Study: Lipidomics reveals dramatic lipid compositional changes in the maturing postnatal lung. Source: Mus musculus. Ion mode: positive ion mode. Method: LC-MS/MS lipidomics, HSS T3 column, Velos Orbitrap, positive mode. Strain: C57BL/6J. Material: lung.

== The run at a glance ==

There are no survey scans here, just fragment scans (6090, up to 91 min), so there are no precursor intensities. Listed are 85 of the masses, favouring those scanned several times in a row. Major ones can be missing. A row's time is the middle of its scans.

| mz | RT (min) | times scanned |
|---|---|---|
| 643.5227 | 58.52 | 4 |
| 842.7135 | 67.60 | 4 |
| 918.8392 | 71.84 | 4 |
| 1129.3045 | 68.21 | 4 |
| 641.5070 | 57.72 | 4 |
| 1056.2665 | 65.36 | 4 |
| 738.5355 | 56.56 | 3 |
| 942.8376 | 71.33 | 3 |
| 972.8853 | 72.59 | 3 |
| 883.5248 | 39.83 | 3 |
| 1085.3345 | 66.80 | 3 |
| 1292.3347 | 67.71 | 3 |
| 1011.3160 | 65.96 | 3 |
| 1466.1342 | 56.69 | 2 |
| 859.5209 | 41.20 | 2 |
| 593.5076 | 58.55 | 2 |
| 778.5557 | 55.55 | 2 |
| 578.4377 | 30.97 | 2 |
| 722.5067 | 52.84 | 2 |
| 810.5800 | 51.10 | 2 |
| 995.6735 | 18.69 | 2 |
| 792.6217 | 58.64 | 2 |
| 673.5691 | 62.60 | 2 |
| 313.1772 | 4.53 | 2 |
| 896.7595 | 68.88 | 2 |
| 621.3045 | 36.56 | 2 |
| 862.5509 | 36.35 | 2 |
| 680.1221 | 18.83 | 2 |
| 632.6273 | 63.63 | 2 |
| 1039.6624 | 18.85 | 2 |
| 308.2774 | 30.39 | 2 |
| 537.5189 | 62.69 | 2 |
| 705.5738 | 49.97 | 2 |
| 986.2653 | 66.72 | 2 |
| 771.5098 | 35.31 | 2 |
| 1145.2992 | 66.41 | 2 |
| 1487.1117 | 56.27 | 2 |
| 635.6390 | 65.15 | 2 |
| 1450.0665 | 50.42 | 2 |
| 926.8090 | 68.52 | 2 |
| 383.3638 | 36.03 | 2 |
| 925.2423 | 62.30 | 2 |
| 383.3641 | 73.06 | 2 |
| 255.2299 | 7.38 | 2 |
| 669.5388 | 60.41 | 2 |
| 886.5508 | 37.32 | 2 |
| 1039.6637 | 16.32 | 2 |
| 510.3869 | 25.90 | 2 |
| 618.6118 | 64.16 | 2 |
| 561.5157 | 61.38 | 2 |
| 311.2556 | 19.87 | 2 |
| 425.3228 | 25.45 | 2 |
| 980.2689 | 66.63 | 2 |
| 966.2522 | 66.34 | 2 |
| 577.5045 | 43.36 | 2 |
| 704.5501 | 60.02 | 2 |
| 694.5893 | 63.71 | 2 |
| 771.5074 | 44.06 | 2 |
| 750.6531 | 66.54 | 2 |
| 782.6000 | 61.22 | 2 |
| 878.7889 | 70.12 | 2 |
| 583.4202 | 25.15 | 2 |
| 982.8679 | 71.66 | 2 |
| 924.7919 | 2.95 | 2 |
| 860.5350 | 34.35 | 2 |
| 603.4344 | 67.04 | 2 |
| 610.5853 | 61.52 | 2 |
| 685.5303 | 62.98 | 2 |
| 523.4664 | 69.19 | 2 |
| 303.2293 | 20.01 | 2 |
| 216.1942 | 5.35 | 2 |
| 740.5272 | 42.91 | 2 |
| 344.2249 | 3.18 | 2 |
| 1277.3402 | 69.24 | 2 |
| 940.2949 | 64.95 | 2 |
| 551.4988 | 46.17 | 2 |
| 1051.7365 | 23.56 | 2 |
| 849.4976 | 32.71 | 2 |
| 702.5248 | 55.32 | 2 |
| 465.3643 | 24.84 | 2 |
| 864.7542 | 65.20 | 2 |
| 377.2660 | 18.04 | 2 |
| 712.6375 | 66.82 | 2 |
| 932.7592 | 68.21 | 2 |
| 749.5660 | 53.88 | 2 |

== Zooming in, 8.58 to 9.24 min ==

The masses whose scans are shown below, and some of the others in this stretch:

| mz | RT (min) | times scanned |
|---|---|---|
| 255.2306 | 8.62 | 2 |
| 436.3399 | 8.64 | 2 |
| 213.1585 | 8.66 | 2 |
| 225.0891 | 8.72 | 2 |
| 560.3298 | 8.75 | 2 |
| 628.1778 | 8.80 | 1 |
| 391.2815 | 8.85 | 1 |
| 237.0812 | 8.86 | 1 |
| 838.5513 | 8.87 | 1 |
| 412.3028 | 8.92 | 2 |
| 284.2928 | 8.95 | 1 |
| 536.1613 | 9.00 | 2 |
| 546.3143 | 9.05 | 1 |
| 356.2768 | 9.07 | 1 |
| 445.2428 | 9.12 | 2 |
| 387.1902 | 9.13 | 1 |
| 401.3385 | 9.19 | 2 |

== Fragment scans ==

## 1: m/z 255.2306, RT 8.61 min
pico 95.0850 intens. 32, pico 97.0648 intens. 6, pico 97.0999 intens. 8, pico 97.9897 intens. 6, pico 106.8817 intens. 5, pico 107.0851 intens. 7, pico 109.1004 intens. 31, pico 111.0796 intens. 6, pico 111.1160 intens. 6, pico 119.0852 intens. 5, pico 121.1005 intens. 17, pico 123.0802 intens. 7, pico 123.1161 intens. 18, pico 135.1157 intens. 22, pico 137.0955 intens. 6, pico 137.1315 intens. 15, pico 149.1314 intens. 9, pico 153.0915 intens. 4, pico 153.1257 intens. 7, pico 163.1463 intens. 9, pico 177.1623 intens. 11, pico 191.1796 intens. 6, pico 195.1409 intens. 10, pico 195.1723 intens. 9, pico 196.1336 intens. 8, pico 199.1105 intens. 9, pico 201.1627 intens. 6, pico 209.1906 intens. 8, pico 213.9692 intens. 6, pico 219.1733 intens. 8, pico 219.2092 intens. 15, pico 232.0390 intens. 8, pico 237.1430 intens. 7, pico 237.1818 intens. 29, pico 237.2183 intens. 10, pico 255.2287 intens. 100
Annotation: Ion formula C16H31O2+; adduct and structure open. (p = 1.00).
Fragment ions: 95.0850 = C7H11+; 97.0648 = C6H9O+; 97.0999 = C7H13+; 107.0851 = C8H11+; 109.1004 = C8H13+; 111.0796 = C7H11O+; 111.1160 = C8H15+; 119.0852 = C9H11+; 121.1005 = C9H13+; 123.0802 = C8H11O+; 123.1161 = C9H15+; 135.1157 = C10H15+; 137.0955 = C9H13O+; 137.1315 = C10H17+; 153.1257 = C10H17O+; 177.1623 = C13H21+; 195.1723 = C13H23O+ (C3H8O lost); 219.2092 = C16H27+ (2 H2O lost); 255.2287 = C16H31O2+ precursor

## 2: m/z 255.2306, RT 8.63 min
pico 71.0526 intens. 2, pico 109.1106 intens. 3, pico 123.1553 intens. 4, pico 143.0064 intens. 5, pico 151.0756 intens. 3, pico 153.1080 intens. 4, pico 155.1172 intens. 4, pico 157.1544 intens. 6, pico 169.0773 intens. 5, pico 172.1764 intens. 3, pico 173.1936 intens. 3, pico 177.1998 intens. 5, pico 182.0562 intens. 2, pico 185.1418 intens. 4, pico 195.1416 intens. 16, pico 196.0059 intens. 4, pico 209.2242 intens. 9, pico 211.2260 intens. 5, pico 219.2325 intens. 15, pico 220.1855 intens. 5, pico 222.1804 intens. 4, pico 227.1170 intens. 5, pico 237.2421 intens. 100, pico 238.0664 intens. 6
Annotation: Ion formula C16H31O2+; adduct and structure open. This scan alone may not settle the call. Much of the strong signal is not assigned to this ion.

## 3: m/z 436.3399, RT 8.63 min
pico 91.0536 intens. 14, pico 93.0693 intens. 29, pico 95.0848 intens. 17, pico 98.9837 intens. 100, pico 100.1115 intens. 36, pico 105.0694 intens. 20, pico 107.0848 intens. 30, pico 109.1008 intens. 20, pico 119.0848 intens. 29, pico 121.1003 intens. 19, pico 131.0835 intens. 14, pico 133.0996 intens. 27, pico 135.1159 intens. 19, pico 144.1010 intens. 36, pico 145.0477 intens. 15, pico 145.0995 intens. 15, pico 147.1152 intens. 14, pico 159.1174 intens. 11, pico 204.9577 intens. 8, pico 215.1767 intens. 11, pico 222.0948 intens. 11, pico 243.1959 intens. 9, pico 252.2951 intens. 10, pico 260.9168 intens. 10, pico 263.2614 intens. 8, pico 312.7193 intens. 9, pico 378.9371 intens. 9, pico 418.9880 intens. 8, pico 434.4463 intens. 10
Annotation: Fragments with one fitting formula: 147.1152 C11H15+, 145.0995 C11H13+, 144.1010 C7H14NO2+, 135.1159 C10H15+, 133.0996 C10H13+, 121.1003 C9H13+, 119.0848 C9H11+, 109.1008 C8H13+, 107.0848 C8H11+, 105.0694 C8H9+, 100.1115 C6H14N+, 95.0848 C7H11+, 93.0693 C7H9+, 91.0536 C7H7+.

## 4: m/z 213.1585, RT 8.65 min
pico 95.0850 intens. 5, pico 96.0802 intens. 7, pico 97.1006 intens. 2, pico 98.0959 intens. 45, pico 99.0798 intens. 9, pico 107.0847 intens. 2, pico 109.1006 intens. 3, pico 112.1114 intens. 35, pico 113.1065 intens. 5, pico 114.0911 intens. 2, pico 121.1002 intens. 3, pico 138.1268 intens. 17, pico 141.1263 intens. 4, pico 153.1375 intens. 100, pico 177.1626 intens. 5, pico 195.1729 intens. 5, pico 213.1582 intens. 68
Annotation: Ion C11H21N2O2+, likely [M+H]+ of C11H20N2O2; structure open. (p = 0.89).
Fragment ions: 95.0850 = C7H11+; 96.0802 = C6H10N+; 98.0959 = C6H12N+; 99.0798 = C6H11O+; 112.1114 = C7H14N+; 113.1065 = C6H13N2+; 138.1268 = C9H16N+ (C2H5NO2 lost); 153.1375 = C9H17N2+ (C2H4O2 lost); 213.1582 = C11H21N2O2+ precursor

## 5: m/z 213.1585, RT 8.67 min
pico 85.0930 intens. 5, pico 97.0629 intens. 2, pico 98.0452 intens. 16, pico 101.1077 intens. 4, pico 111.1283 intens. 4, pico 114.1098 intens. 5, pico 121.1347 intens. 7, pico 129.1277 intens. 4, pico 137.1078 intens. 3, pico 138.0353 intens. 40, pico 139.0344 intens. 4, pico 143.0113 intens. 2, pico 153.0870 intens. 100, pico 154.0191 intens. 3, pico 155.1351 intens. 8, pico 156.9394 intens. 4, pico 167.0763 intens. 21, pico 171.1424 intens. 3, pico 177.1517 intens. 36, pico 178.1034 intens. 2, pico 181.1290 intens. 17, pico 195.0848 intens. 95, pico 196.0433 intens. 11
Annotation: Ion formula C11H21N2O2+; adduct and structure open. This scan alone may not settle the call. Much of the strong signal is not assigned to this ion.

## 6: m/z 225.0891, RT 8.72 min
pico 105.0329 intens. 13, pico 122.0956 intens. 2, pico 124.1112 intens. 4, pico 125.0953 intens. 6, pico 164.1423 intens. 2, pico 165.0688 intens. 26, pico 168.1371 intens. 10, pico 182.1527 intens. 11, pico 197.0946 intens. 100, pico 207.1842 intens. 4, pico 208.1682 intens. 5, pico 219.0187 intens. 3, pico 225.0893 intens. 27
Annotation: Best ion formula, uncertain: C15H13O2+. This spectrum alone may not be enough to confirm it. (p = 0.82).
Fragment ions: 105.0329 = C7H5O+; 165.0688 = C13H9+ (C2H4O2 lost); 197.0946 = C14H13O+ (CO lost); 225.0893 = C15H13O2+ precursor
Ranked candidates for C15H14O3 [M+H-H2O]+: 0.35 methyl 2-hydroxy-2,2-diphenylacetate, COC(=O)C(O)(c1ccccc1)c1ccccc1; 0.65 none of these

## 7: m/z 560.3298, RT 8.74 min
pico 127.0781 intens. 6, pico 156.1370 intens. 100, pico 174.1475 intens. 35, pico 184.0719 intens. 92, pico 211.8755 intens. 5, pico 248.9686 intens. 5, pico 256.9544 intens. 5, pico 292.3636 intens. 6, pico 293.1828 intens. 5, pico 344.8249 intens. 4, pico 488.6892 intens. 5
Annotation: Fragments with one fitting formula: 174.1475 C9H20NO2+, 156.1370 C9H18NO+.

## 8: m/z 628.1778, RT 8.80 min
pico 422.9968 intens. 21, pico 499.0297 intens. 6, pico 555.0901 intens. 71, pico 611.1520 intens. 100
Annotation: Losses from the precursor: NH3 to 611.1520. Candidate ion formulas, none certain: C22H34N3O18+ 0.86. Assuming C22H34N3O18+: assigned product ions: 611.1520 C22H31N2O18+, 555.0901 C18H23N2O18+, 499.0297 C14H15N2O18+, 422.9968 C8H11N2O18+.

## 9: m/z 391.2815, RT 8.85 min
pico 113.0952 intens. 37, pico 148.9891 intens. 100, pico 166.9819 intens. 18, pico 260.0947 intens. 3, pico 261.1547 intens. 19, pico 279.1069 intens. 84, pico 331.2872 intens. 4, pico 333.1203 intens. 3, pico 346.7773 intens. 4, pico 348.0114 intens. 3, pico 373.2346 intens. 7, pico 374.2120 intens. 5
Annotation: Best ion formula, uncertain: C24H39O4+. This scan alone may not settle the call. Much of the strong signal is not assigned to this ion.

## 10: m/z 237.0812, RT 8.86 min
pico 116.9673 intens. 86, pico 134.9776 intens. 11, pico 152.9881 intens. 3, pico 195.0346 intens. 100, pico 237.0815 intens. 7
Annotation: Reads as inorganic or metal-containing ion. (p = 0.93)

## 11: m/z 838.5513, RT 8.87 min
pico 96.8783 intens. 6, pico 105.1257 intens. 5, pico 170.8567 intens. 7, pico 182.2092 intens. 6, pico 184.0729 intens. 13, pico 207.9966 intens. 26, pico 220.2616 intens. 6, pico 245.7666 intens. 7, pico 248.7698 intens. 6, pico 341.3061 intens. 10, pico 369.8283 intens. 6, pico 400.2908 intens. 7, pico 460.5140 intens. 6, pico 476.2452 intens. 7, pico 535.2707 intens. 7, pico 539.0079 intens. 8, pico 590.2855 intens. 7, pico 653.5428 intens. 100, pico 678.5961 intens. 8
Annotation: [M+H]+ of PS 40:5, C46H80NO10P (rule-based lipid annotation).

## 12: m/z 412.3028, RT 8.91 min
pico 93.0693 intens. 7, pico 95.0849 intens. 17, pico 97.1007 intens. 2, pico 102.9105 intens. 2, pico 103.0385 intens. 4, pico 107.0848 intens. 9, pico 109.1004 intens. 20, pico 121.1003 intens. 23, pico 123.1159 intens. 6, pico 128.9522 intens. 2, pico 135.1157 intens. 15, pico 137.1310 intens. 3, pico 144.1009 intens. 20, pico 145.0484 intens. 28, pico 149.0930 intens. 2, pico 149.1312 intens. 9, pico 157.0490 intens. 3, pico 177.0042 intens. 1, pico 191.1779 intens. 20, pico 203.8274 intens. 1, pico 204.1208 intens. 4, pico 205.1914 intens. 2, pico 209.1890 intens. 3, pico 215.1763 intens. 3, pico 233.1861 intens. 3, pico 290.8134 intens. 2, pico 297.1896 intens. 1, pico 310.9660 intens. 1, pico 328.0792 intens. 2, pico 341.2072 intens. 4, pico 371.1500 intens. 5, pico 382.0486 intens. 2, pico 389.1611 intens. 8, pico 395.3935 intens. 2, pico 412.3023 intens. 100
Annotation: Best ion formula, uncertain: C23H42NO5+. (p = 0.55).
Fragment ions: 93.0693 = C7H9+; 95.0849 = C7H11+; 97.1007 = C7H13+; 103.0385 = C4H7O3+; 107.0848 = C8H11+; 109.1004 = C8H13+; 121.1003 = C9H13+; 123.1159 = C9H15+; 135.1157 = C10H15+; 137.1310 = C10H17+; 144.1009 = C7H14NO2+; 145.0484 = C6H9O4+; 149.1312 = C11H17+; 157.0490 = C7H9O4+; 191.1779 = C14H23+; 204.1208 = C9H18NO4+; 209.1890 = C14H25O+; 412.3023 = C23H42NO5+ precursor

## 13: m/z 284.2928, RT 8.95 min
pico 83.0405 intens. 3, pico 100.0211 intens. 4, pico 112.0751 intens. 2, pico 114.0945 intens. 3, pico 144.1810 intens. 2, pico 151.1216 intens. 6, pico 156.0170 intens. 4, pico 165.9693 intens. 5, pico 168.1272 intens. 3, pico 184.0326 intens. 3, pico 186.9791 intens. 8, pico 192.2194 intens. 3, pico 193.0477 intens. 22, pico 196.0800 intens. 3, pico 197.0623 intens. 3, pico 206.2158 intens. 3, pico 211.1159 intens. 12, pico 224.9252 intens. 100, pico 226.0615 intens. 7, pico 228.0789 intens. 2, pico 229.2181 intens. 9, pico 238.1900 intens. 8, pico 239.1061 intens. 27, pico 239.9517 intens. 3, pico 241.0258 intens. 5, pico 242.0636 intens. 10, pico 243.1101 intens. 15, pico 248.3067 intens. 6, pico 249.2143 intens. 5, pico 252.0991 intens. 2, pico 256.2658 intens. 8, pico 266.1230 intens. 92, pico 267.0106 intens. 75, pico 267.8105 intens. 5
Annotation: Best ion formula, uncertain: C18H38NO+. This scan alone may not settle the call. Much of the strong signal is not assigned to this ion.

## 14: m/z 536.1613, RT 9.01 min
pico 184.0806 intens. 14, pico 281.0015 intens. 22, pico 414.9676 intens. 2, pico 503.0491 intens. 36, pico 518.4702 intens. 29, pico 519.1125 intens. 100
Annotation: Reads as siloxane background ion. This scan alone may not settle the call. (p = 0.93)

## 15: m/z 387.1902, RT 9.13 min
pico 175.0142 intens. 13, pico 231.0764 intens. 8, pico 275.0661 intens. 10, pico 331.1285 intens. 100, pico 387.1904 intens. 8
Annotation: Losses from the precursor: C4H8 to 331.1285. Candidate ion formulas, none certain: C19H32O6P+ 0.40.

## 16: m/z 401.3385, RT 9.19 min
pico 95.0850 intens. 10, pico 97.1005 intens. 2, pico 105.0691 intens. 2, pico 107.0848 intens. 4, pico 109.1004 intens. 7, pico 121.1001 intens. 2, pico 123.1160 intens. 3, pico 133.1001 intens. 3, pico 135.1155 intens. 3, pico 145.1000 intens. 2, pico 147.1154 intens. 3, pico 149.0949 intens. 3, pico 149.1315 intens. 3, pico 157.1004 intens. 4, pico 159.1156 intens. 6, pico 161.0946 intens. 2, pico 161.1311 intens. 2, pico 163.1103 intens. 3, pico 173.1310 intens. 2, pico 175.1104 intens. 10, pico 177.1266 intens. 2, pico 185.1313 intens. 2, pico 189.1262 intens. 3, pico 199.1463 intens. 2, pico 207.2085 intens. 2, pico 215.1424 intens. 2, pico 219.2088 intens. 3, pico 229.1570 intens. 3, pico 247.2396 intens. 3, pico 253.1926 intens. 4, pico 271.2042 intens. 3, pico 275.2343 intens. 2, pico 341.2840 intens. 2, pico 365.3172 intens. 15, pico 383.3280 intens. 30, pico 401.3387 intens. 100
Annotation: Ion C27H45O2+, likely [M+H]+ of C27H44O2; structure open. (p = 0.90). Class: Steroids and steroid derivatives.
Fragment ions: 95.0850 = C7H11+; 97.1005 = C7H13+; 105.0691 = C8H9+; 107.0848 = C8H11+; 109.1004 = C8H13+; 121.1001 = C9H13+; 123.1160 = C9H15+; 133.1001 = C10H13+; 135.1155 = C10H15+; 145.1000 = C11H13+; 147.1154 = C11H15+; 149.0949 = C10H13O+; 149.1315 = C11H17+; 157.1004 = C12H13+; 159.1156 = C12H15+; 161.0946 = C11H13O+; 161.1311 = C12H17+; 163.1103 = C11H15O+; 173.1310 = C13H17+; 175.1104 = C12H15O+; 177.1266 = C12H17O+; 185.1313 = C14H17+; 189.1262 = C13H17O+; 199.1463 = C15H19+; 207.2085 = C15H27+; 215.1424 = C15H19O+; 219.2088 = C16H27+; 229.1570 = C16H21O+; 247.2396 = C18H31+; 271.2042 = C19H27O+; 275.2343 = C19H31O+; 365.3172 = C27H41+ (2 H2O lost); 383.3280 = C27H43O+ (H2O lost); 401.3387 = C27H45O2+ precursor
Ranked candidates for C27H44O2 [M+H]+: 0.15 CC(C)CCCC(C)C1CCC2C3CC(O)C4=CC(=O)CCC4(C)C3CCC12C; 0.08 CC(C)CCCC(C)C1CCC2C3CCC45OC4C(=O)CCC5(C)C3CCC12C; 0.07 CC(C)CCCC(C)C1CCC2C3C(O)CC4=CCC(=O)CC4(C)C3CCC12C; 0.70 none of these

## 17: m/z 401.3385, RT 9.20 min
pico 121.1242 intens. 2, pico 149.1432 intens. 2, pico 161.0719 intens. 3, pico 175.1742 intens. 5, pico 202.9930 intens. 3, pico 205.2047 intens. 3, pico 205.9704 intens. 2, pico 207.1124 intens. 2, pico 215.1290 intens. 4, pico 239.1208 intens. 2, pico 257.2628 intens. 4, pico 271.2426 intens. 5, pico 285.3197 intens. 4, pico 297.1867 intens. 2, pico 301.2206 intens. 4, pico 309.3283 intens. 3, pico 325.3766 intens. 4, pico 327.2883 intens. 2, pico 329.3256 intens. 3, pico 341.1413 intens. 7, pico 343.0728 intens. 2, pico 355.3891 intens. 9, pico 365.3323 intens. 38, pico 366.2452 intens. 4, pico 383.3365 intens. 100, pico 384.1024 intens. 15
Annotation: Ion formula C27H45O2+; adduct and structure open. This scan alone may not settle the call. Much of the strong signal is not assigned to this ion.

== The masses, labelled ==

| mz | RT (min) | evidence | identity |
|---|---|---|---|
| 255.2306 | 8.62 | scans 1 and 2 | C16H31O2+ |
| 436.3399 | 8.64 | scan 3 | unassigned |
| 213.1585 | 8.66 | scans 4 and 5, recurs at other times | probably C11H20N2O2 [M+H]+ (perhaps background, or a peak's tail) |
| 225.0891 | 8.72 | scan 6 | tentatively C15H13O2+ |
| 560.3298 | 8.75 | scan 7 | unassigned |
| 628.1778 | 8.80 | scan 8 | unassigned |
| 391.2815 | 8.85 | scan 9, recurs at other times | tentatively C24H39O4+ (the spectrum may be mixed) (perhaps background, or a peak's tail) |
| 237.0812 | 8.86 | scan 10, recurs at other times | probably an inorganic or metal-containing ion (perhaps background, or a peak's tail) |
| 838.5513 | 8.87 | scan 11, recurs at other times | PS 40:5, C46H80NO10P [M+H]+ (perhaps background, or a peak's tail) |
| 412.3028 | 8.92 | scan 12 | tentatively C23H42NO5+ |
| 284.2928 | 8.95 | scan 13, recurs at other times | tentatively C18H38NO+ (the spectrum may be mixed) (perhaps background, or a peak's tail) |
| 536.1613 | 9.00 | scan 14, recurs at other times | probably a siloxane background ion (perhaps background, or a peak's tail) |
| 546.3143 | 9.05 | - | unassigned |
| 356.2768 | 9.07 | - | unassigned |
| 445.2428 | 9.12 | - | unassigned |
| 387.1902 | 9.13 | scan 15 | unassigned |
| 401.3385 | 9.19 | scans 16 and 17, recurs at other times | probably C27H44O2 [M+H]+ (perhaps background, or a peak's tail) |